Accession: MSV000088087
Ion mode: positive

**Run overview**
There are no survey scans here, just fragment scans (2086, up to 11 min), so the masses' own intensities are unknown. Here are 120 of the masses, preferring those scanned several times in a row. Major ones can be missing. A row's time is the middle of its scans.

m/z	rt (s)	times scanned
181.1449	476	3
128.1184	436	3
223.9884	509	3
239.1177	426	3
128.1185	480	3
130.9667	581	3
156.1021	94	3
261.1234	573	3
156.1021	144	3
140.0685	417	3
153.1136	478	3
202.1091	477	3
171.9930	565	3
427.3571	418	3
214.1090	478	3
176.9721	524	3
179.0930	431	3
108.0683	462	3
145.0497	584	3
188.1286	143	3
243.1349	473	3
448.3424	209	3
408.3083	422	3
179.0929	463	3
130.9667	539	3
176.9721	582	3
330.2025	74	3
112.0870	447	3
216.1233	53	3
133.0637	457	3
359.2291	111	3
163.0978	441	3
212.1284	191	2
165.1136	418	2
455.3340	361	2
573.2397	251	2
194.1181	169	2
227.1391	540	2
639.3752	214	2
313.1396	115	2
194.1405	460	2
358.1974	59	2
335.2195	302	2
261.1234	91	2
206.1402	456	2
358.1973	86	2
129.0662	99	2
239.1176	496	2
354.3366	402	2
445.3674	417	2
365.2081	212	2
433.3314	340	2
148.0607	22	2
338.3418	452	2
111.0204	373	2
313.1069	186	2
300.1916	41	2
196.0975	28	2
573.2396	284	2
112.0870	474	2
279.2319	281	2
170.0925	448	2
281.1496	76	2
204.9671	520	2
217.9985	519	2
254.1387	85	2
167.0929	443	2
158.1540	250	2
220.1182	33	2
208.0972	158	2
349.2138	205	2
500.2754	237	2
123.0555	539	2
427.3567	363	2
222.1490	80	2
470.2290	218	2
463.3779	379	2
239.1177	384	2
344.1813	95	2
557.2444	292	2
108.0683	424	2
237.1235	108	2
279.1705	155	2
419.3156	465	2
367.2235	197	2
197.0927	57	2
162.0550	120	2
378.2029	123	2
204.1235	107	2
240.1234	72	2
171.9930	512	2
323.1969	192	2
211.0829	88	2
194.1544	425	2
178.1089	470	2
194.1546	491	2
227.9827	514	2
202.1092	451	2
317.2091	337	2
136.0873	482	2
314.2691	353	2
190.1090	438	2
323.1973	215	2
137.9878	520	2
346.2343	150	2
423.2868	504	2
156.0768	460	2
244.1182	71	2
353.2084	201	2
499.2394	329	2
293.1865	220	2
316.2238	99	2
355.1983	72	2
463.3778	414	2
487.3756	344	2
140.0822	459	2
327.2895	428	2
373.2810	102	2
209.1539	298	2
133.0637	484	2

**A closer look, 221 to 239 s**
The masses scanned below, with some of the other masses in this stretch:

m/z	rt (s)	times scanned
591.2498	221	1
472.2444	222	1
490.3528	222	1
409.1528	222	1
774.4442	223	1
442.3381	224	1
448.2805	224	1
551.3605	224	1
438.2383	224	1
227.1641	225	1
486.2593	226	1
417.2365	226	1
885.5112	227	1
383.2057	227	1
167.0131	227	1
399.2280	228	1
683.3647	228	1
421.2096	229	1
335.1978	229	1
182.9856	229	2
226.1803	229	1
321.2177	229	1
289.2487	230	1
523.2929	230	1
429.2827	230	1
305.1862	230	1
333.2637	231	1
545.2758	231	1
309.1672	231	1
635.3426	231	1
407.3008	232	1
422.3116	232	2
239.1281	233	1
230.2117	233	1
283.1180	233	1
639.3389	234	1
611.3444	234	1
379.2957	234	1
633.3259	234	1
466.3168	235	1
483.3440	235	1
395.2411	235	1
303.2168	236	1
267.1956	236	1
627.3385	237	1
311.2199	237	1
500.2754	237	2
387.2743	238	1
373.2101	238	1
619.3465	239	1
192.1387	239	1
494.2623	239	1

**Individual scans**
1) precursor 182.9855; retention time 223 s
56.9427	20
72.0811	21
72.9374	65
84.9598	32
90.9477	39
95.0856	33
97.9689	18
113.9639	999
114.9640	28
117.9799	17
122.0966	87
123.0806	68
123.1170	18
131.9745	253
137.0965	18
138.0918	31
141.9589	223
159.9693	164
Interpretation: Likely inorganic or metal-containing ion.

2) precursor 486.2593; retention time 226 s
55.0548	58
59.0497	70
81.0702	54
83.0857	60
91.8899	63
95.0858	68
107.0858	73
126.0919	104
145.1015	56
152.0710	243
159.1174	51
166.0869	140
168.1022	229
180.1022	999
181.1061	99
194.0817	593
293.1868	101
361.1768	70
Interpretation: Ion C26H36N3O6+, likely [M+H]+ of C26H35N3O6; structure open.
Peak formulas, by exact mass: m/z 55.0548 C4H7+; m/z 59.0497 C3H7O+; m/z 81.0702 C6H9+; m/z 83.0857 C6H11+; m/z 95.0858 C7H11+; m/z 107.0858 C8H11+; m/z 126.0919 C7H12NO+; m/z 145.1015 C11H13+; m/z 152.0710 C8H10NO2+; m/z 159.1174 C12H15+; m/z 166.0869 C9H12NO2+; m/z 168.1022 C9H14NO2+; m/z 180.1022 C10H14NO2+; m/z 194.0817 C10H12NO3+; m/z 293.1868 C16H25N2O3+; m/z 361.1768 C19H25N2O5+
Possible structures for C26H35N3O6 [M+H]+ (probability): CCC1C(=O)NC(Cc2[nH]c(Cc3[nH]c(C=O)c(C)c3CCC(=O)O)c(CCC(=O)O)c2C)C1C (in silico), p=0.12; not listed, p=0.88

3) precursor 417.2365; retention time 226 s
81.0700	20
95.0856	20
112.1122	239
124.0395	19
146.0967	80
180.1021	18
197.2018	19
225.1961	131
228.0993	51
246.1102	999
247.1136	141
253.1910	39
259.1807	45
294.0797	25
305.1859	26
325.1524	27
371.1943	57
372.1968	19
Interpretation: Low-mass fragments fit 146.0967 C10H12N+, 112.1122 C7H14N+.

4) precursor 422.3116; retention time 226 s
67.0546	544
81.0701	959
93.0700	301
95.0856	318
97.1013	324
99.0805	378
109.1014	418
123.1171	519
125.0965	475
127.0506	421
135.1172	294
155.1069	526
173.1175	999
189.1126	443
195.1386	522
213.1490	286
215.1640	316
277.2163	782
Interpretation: Probably MG 18:1;O3, C21H40O7, as [M+NH4]+.
Peak formulas, by exact mass: m/z 67.0546 C5H7+; m/z 81.0701 C6H9+; m/z 93.0700 C7H9+; m/z 95.0856 C7H11+; m/z 97.1013 C7H13+; m/z 99.0805 C6H11O+; m/z 109.1014 C8H13+; m/z 123.1171 C9H15+; m/z 125.0965 C8H13O+; m/z 135.1172 C10H15+; m/z 155.1069 C9H15O2+; m/z 173.1175 C9H17O3+; m/z 189.1126 C9H17O4+; m/z 195.1386 C12H19O2+; m/z 213.1490 C12H21O3+; m/z 215.1640 C12H23O3+; m/z 277.2163 C18H29O2+

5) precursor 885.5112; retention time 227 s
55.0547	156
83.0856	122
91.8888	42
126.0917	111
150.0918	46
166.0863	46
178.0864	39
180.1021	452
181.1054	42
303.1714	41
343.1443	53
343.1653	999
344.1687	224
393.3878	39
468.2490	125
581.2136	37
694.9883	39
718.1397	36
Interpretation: Low-mass fragments fit 126.0917 C7H12NO+, 83.0856 C6H11+, 55.0547 C4H7+.

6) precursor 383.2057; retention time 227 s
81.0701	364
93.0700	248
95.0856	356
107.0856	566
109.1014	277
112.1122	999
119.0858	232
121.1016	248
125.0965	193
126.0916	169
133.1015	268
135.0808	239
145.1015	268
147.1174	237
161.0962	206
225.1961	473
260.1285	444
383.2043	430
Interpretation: Low-mass fragments fit 147.1174 C11H15+, 145.1015 C11H13+, 135.0808 C9H11O+, 133.1015 C10H13+, 126.0916 C7H12NO+, 125.0965 C8H13O+, 121.1016 C9H13+, 119.0858 C9H11+, 112.1122 C7H14N+, 109.1014 C8H13+, 107.0856 C8H11+, 95.0856 C7H11+, 93.0700 C7H9+, 81.0701 C6H9+. Formula candidates: C14H32N4O6P+, score 0.10.

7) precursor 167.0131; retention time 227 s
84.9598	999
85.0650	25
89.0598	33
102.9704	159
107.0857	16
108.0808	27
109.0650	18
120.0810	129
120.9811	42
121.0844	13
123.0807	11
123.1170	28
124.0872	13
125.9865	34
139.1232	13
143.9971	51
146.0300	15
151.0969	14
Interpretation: Reads as calcium adduct ion (CaC5H7N2O2+).

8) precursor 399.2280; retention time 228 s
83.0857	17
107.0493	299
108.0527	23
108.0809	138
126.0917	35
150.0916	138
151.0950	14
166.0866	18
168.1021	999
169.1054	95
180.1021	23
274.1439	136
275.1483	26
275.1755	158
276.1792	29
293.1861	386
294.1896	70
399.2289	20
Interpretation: Ion C23H31N2O4+, likely [M+H]+ of C23H30N2O4; structure open.
Peak formulas, by exact mass: m/z 107.0493 C7H7O+; m/z 108.0809 C7H10N+; m/z 150.0916 C9H12NO+; m/z 168.1021 C9H14NO2+; m/z 274.1439 C16H20NO3+; m/z 275.1755 C16H23N2O2+; m/z 293.1861 C16H25N2O3+; m/z 399.2289 precursor

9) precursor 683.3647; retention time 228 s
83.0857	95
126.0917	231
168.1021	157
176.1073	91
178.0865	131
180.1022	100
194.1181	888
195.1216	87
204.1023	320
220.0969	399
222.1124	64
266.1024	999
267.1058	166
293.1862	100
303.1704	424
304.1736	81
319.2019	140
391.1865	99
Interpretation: Low-mass fragments fit 126.0917 C7H12NO+, 83.0857 C6H11+.

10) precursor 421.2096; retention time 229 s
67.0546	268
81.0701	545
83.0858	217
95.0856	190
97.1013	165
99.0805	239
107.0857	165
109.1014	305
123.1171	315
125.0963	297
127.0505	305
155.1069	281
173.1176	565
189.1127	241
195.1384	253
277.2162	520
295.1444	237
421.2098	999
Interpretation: Appears at about the same time as scan 8, and the two masses fit one molecule, C23H30N2O4, as [M+H]+ there and [M+Na]+ here. That would make the ion C23H30N2NaO4+.
Peak formulas, by exact mass: m/z 67.0546 C5H7+; m/z 81.0701 C6H9+; m/z 83.0858 C6H11+; m/z 95.0856 C7H11+; m/z 97.1013 C7H13+; m/z 99.0805 C6H11O+; m/z 107.0857 C8H11+; m/z 109.1014 C8H13+; m/z 123.1171 C9H15+; m/z 125.0963 C8H13O+; m/z 127.0505 C5H7N2O2+; m/z 155.1069 C9H15O2+; m/z 173.1176 C9H17O3+; m/z 189.1127 C9H17O4+; m/z 195.1384 C12H19O2+; m/z 295.1444 C18H19N2O2+; m/z 421.2098 precursor

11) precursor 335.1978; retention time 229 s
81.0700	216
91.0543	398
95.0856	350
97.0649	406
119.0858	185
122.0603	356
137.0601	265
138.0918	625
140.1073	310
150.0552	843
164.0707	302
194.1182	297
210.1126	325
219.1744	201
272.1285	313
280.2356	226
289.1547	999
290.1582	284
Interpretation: Low-mass fragments fit 140.1073 C8H14NO+, 138.0918 C8H12NO+, 137.0601 C8H9O2+, 122.0603 C7H8NO+, 119.0858 C9H11+, 97.0649 C6H9O+, 95.0856 C7H11+, 91.0543 C7H7+, 81.0700 C6H9+.

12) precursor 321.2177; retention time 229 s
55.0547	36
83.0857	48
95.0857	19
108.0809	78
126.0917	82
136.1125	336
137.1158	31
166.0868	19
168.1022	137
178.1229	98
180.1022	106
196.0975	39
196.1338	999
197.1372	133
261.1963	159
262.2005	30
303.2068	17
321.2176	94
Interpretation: Tentative composition C18H29N2O3+.
Peak formulas, by exact mass: m/z 83.0857 C6H11+; m/z 108.0809 C7H10N+; m/z 126.0917 C7H12NO+; m/z 136.1125 C9H14N+; m/z 168.1022 C9H14NO2+; m/z 178.1229 C11H16NO+; m/z 180.1022 C10H14NO2+; m/z 196.1338 C11H18NO2+; m/z 261.1963 C16H25N2O+ (C2H4O2 lost); m/z 321.2176 precursor

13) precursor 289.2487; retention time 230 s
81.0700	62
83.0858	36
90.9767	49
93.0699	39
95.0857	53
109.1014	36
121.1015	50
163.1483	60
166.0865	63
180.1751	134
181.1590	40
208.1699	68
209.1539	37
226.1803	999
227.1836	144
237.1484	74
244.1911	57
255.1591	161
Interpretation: Tentative composition C15H33N2O3+.
Peak formulas, by exact mass: m/z 81.0700 C6H9+; m/z 95.0857 C7H11+; m/z 121.1015 C9H13+; m/z 163.1483 C12H19+; m/z 180.1751 C12H22N+; m/z 208.1699 C13H22NO+; m/z 226.1803 C13H24NO2+; m/z 244.1911 C13H26NO3+ (C2H7N lost)

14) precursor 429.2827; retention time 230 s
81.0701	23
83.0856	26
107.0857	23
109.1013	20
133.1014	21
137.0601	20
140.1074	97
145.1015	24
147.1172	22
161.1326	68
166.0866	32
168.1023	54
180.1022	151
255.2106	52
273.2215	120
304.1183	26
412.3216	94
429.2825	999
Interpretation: Tentative composition C21H42NaO7+. This ion alone may not settle the call.

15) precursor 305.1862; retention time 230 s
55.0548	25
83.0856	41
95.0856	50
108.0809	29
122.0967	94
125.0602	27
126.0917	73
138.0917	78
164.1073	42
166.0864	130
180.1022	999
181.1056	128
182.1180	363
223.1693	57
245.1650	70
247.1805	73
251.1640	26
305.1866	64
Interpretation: Tentative composition C17H25N2O3+. May be an in-source fragment.
Peak formulas, by exact mass: m/z 83.0856 C6H11+; m/z 95.0856 C7H11+; m/z 122.0967 C8H12N+; m/z 126.0917 C7H12NO+; m/z 138.0917 C8H12NO+; m/z 164.1073 C10H14NO+; m/z 166.0864 C9H12NO2+; m/z 180.1022 C10H14NO2+; m/z 182.1180 C10H16NO2+; m/z 223.1693 C14H23O2+ (C3H2N2O lost); m/z 245.1650 C15H21N2O+ (C2H4O2 lost); m/z 247.1805 C15H23N2O+ (C2H2O2 lost); m/z 305.1866 precursor

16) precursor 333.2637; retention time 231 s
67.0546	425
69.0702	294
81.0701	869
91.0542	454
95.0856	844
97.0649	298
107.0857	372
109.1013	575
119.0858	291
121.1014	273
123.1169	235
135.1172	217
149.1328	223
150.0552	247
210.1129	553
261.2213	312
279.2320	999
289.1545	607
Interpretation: Ion C18H37O5+, likely [M+H]+ of C18H36O5; structure open. Likely class: Fatty Acyls.
Peak formulas, by exact mass: m/z 67.0546 C5H7+; m/z 69.0702 C5H9+; m/z 81.0701 C6H9+; m/z 91.0542 C7H7+; m/z 95.0856 C7H11+; m/z 97.0649 C6H9O+; m/z 107.0857 C8H11+; m/z 109.1013 C8H13+; m/z 119.0858 C9H11+; m/z 121.1014 C9H13+; m/z 123.1169 C9H15+; m/z 135.1172 C10H15+; m/z 149.1328 C11H17+; m/z 261.2213 C18H29O+; m/z 279.2320 C18H31O2+ (3 H2O lost)
Possible structures for C18H36O5 [M+H]+ (probability): CCCCCC(O)C(O)CC(O)CCCCCCCCC(=O)O (in silico), p=0.05; 9,10,13-trihydroxystearic acid, CCCCCC(O)CCC(O)C(O)CCCCCCCC(=O)O, p=0.04; 9,12,13-trihydroxyoctadecanoic acid, CCCCCC(O)C(O)CCC(O)CCCCCCCC(=O)O (in silico), p=0.03; not listed, p=0.88

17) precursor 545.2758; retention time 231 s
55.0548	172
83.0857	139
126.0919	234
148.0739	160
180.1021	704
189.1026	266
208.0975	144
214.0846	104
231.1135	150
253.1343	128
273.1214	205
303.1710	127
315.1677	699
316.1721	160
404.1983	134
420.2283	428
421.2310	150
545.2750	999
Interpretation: Low-mass fragments fit 126.0919 C7H12NO+, 83.0857 C6H11+, 55.0548 C4H7+.

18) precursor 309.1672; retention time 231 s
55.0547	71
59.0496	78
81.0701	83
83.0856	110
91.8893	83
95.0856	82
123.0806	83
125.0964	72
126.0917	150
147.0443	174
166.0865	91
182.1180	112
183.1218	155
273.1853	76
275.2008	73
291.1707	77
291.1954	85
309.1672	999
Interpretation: Tentative composition C15H26NaO5+. This ion alone may not settle the call.
Peak formulas, by exact mass: m/z 55.0547 C4H7+; m/z 59.0496 C3H7O+; m/z 81.0701 C6H9+; m/z 83.0856 C6H11+; m/z 95.0856 C7H11+; m/z 123.0806 C8H11O+; m/z 125.0964 C8H13O+; m/z 147.0443 C9H7O2+; m/z 309.1672 precursor

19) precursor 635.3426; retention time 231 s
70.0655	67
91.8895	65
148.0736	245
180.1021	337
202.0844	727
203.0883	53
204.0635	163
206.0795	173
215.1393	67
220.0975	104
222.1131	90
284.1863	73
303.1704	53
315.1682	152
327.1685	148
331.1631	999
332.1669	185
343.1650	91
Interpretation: Ion C33H48N4NaO7+, likely [M+Na]+ of C33H48N4O7; structure open. Likely class: Tetrapyrroles and derivatives.
Peak formulas, by exact mass: m/z 70.0655 C4H8N+; m/z 148.0736 C7H11NNaO+; m/z 180.1021 C10H14NO2+; m/z 202.0844 C10H13NNaO2+; m/z 204.0635 C9H11NNaO3+; m/z 206.0795 C9H13NNaO3+; m/z 215.1393 C10H19N2O3+; m/z 220.0975 C12H14NO3+; m/z 222.1131 C12H16NO3+; m/z 284.1863 C15H26NO4+; m/z 303.1704 C17H23N2O3+; m/z 315.1682 C16H24N2NaO3+; m/z 327.1685 C17H24N2NaO3+; m/z 331.1631 C16H24N2NaO4+; m/z 343.1650 C19H23N2O4+

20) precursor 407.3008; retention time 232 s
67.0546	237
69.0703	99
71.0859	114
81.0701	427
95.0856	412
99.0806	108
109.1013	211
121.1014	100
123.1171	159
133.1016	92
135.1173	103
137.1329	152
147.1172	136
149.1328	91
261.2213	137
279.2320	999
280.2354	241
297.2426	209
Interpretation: Ion C21H43O7+, likely [M+H]+ of C21H42O7; structure open. Likely class: Fatty Acyls.
Peak formulas, by exact mass: m/z 67.0546 C5H7+; m/z 69.0703 C5H9+; m/z 71.0859 C5H11+; m/z 81.0701 C6H9+; m/z 95.0856 C7H11+; m/z 99.0806 C6H11O+; m/z 109.1013 C8H13+; m/z 121.1014 C9H13+; m/z 123.1171 C9H15+; m/z 133.1016 C10H13+; m/z 135.1173 C10H15+; m/z 137.1329 C10H17+; m/z 147.1172 C11H15+; m/z 149.1328 C11H17+; m/z 261.2213 C18H29O+; m/z 279.2320 C18H31O2+; m/z 297.2426 C18H33O3+

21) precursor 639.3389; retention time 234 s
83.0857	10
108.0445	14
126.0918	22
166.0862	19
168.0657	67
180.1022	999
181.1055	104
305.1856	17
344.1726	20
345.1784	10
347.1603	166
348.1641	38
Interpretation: Ion C34H47N4O8+, likely [M+H]+ of C34H46N4O8; structure open. Likely class: Tetrapyrroles and derivatives.
Peak formulas, by exact mass: m/z 168.0657 C8H10NO3+; m/z 180.1022 C10H14NO2+; m/z 347.1603 C18H23N2O5+

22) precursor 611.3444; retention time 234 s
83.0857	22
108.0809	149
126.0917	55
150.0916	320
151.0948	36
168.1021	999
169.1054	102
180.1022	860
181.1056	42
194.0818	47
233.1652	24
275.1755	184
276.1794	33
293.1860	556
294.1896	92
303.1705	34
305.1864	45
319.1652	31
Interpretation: Tentative composition C33H47N4O7+. Likely class: Tetrapyrroles and derivatives.
Peak formulas, by exact mass: m/z 108.0809 C7H10N+; m/z 126.0917 C7H12NO+; m/z 150.0916 C9H12NO+; m/z 168.1021 C9H14NO2+; m/z 180.1022 C10H14NO2+; m/z 194.0818 C10H12NO3+; m/z 275.1755 C16H23N2O2+; m/z 293.1860 C16H25N2O3+; m/z 305.1864 C17H25N2O3+

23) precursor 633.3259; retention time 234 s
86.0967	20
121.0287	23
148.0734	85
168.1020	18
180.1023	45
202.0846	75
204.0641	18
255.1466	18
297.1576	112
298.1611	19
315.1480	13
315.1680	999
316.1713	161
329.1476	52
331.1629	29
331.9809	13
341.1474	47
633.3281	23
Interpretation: Ion C33H46N4NaO7+, likely [M+Na]+ of C33H46N4O7; structure open. Likely class: Tetrapyrroles and derivatives. This ion alone may not settle the call.
Peak formulas, by exact mass: m/z 148.0734 C7H11NNaO+; m/z 180.1023 C10H14NO2+; m/z 202.0846 C10H13NNaO2+; m/z 297.1576 C16H22N2NaO2+; m/z 315.1680 C16H24N2NaO3+; m/z 329.1476 C16H22N2NaO4+; m/z 341.1474 C17H22N2NaO4+; m/z 633.3281 precursor

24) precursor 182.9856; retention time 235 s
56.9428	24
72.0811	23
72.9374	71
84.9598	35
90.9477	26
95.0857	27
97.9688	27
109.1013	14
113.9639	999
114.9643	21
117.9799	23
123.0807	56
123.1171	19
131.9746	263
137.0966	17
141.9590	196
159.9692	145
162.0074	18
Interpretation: Likely inorganic or metal-containing ion.

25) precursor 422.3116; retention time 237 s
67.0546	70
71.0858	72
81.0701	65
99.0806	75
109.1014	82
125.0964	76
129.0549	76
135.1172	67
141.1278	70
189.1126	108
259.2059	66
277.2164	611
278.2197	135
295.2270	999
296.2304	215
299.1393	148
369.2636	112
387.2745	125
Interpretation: Probably MG 18:1;O3, C21H40O7, as [M+NH4]+.
Peak formulas, by exact mass: m/z 67.0546 C5H7+; m/z 71.0858 C5H11+; m/z 81.0701 C6H9+; m/z 99.0806 C6H11O+; m/z 109.1014 C8H13+; m/z 125.0964 C8H13O+; m/z 129.0549 C6H9O3+; m/z 135.1172 C10H15+; m/z 141.1278 C9H17O+; m/z 189.1126 C9H17O4+; m/z 259.2059 C18H27O+; m/z 277.2164 C18H29O2+; m/z 295.2270 C18H31O3+; m/z 369.2636 C21H37O5+ (2 H2O + NH3 lost); m/z 387.2745 C21H39O6+ (H2O + NH3 lost)

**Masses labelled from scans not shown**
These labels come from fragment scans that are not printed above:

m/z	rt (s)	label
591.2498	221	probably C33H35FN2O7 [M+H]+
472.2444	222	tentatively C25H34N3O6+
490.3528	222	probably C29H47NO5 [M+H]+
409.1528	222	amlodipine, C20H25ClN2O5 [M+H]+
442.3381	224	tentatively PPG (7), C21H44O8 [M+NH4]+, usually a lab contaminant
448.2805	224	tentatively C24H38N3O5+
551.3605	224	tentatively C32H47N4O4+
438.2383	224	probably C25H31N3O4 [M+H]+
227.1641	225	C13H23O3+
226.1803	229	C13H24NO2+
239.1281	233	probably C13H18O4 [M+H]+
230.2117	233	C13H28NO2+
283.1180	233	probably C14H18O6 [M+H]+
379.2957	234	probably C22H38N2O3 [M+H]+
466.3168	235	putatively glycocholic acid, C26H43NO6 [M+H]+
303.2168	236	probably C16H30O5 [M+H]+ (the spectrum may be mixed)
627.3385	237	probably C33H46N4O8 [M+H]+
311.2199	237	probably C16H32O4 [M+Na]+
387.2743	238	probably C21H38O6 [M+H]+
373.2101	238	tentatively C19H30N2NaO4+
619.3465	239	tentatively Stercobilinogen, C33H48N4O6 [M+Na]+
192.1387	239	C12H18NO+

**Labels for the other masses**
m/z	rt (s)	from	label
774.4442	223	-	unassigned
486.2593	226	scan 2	probably C26H35N3O6 [M+H]+
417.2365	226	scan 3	unassigned
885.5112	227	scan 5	unassigned
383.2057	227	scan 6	unassigned
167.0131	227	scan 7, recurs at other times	probably a calcium adduct ion (perhaps background, or a peak's tail)
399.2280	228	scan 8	probably C23H30N2O4 [M+H]+
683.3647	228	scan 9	unassigned
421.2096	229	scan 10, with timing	probably [M+Na]+ of the molecule that gives 399.2280 (C23H30N2O4)
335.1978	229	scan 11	unassigned
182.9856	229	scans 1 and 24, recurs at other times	probably an inorganic or metal-containing ion (perhaps background, or a peak's tail)
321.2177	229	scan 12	tentatively C18H29N2O3+
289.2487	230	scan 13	tentatively C15H33N2O3+
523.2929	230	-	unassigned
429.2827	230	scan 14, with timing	probably [M+Na]+ of the molecule that gives 407.3008 (C21H42O7)
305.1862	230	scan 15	tentatively C17H25N2O3+
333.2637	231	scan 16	probably C18H36O5 [M+H]+
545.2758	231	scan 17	unassigned
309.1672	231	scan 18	tentatively C15H26NaO5+
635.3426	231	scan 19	probably C33H48N4O7 [M+Na]+
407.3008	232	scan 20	probably C21H42O7 [M+H]+
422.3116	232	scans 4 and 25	likely MG 18:1;O3, C21H40O7 [M+NH4]+
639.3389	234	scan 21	probably C34H46N4O8 [M+H]+
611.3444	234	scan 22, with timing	probably [M+H]+ of the molecule that gives 633.3259 (C33H46N4O7)
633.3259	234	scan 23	probably C33H46N4O7 [M+Na]+
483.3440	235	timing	probably [M+NH4]+ of the molecule that gives 466.3168 (putatively glycocholic acid)
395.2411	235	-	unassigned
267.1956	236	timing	probably [M+H-2H2O]+ of the molecule that gives 303.2168 (C16H30O5)
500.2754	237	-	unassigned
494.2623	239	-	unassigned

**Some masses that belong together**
- At 228 s, 2 masses probably come from one molecule, C23H30N2O4: 399.2280 [M+H]+ and 421.2096 [M+Na]+.
- At 232 s, 2 masses probably come from one molecule, C21H42O7: 407.3008 [M+H]+ and 429.2827 [M+Na]+.
- At 234 s, 2 masses probably come from one molecule, C33H46N4O7: 633.3259 [M+Na]+ and 611.3444 [M+H]+.
- At 235 s, 2 masses probably come from one molecule, putatively glycocholic acid (C26H43NO6): 466.3168 [M+H]+ and 483.3440 [M+NH4]+.
- At 236 s, 2 masses probably come from one molecule, C16H30O5: 303.2168 [M+H]+ and 267.1956 [M+H-2H2O]+.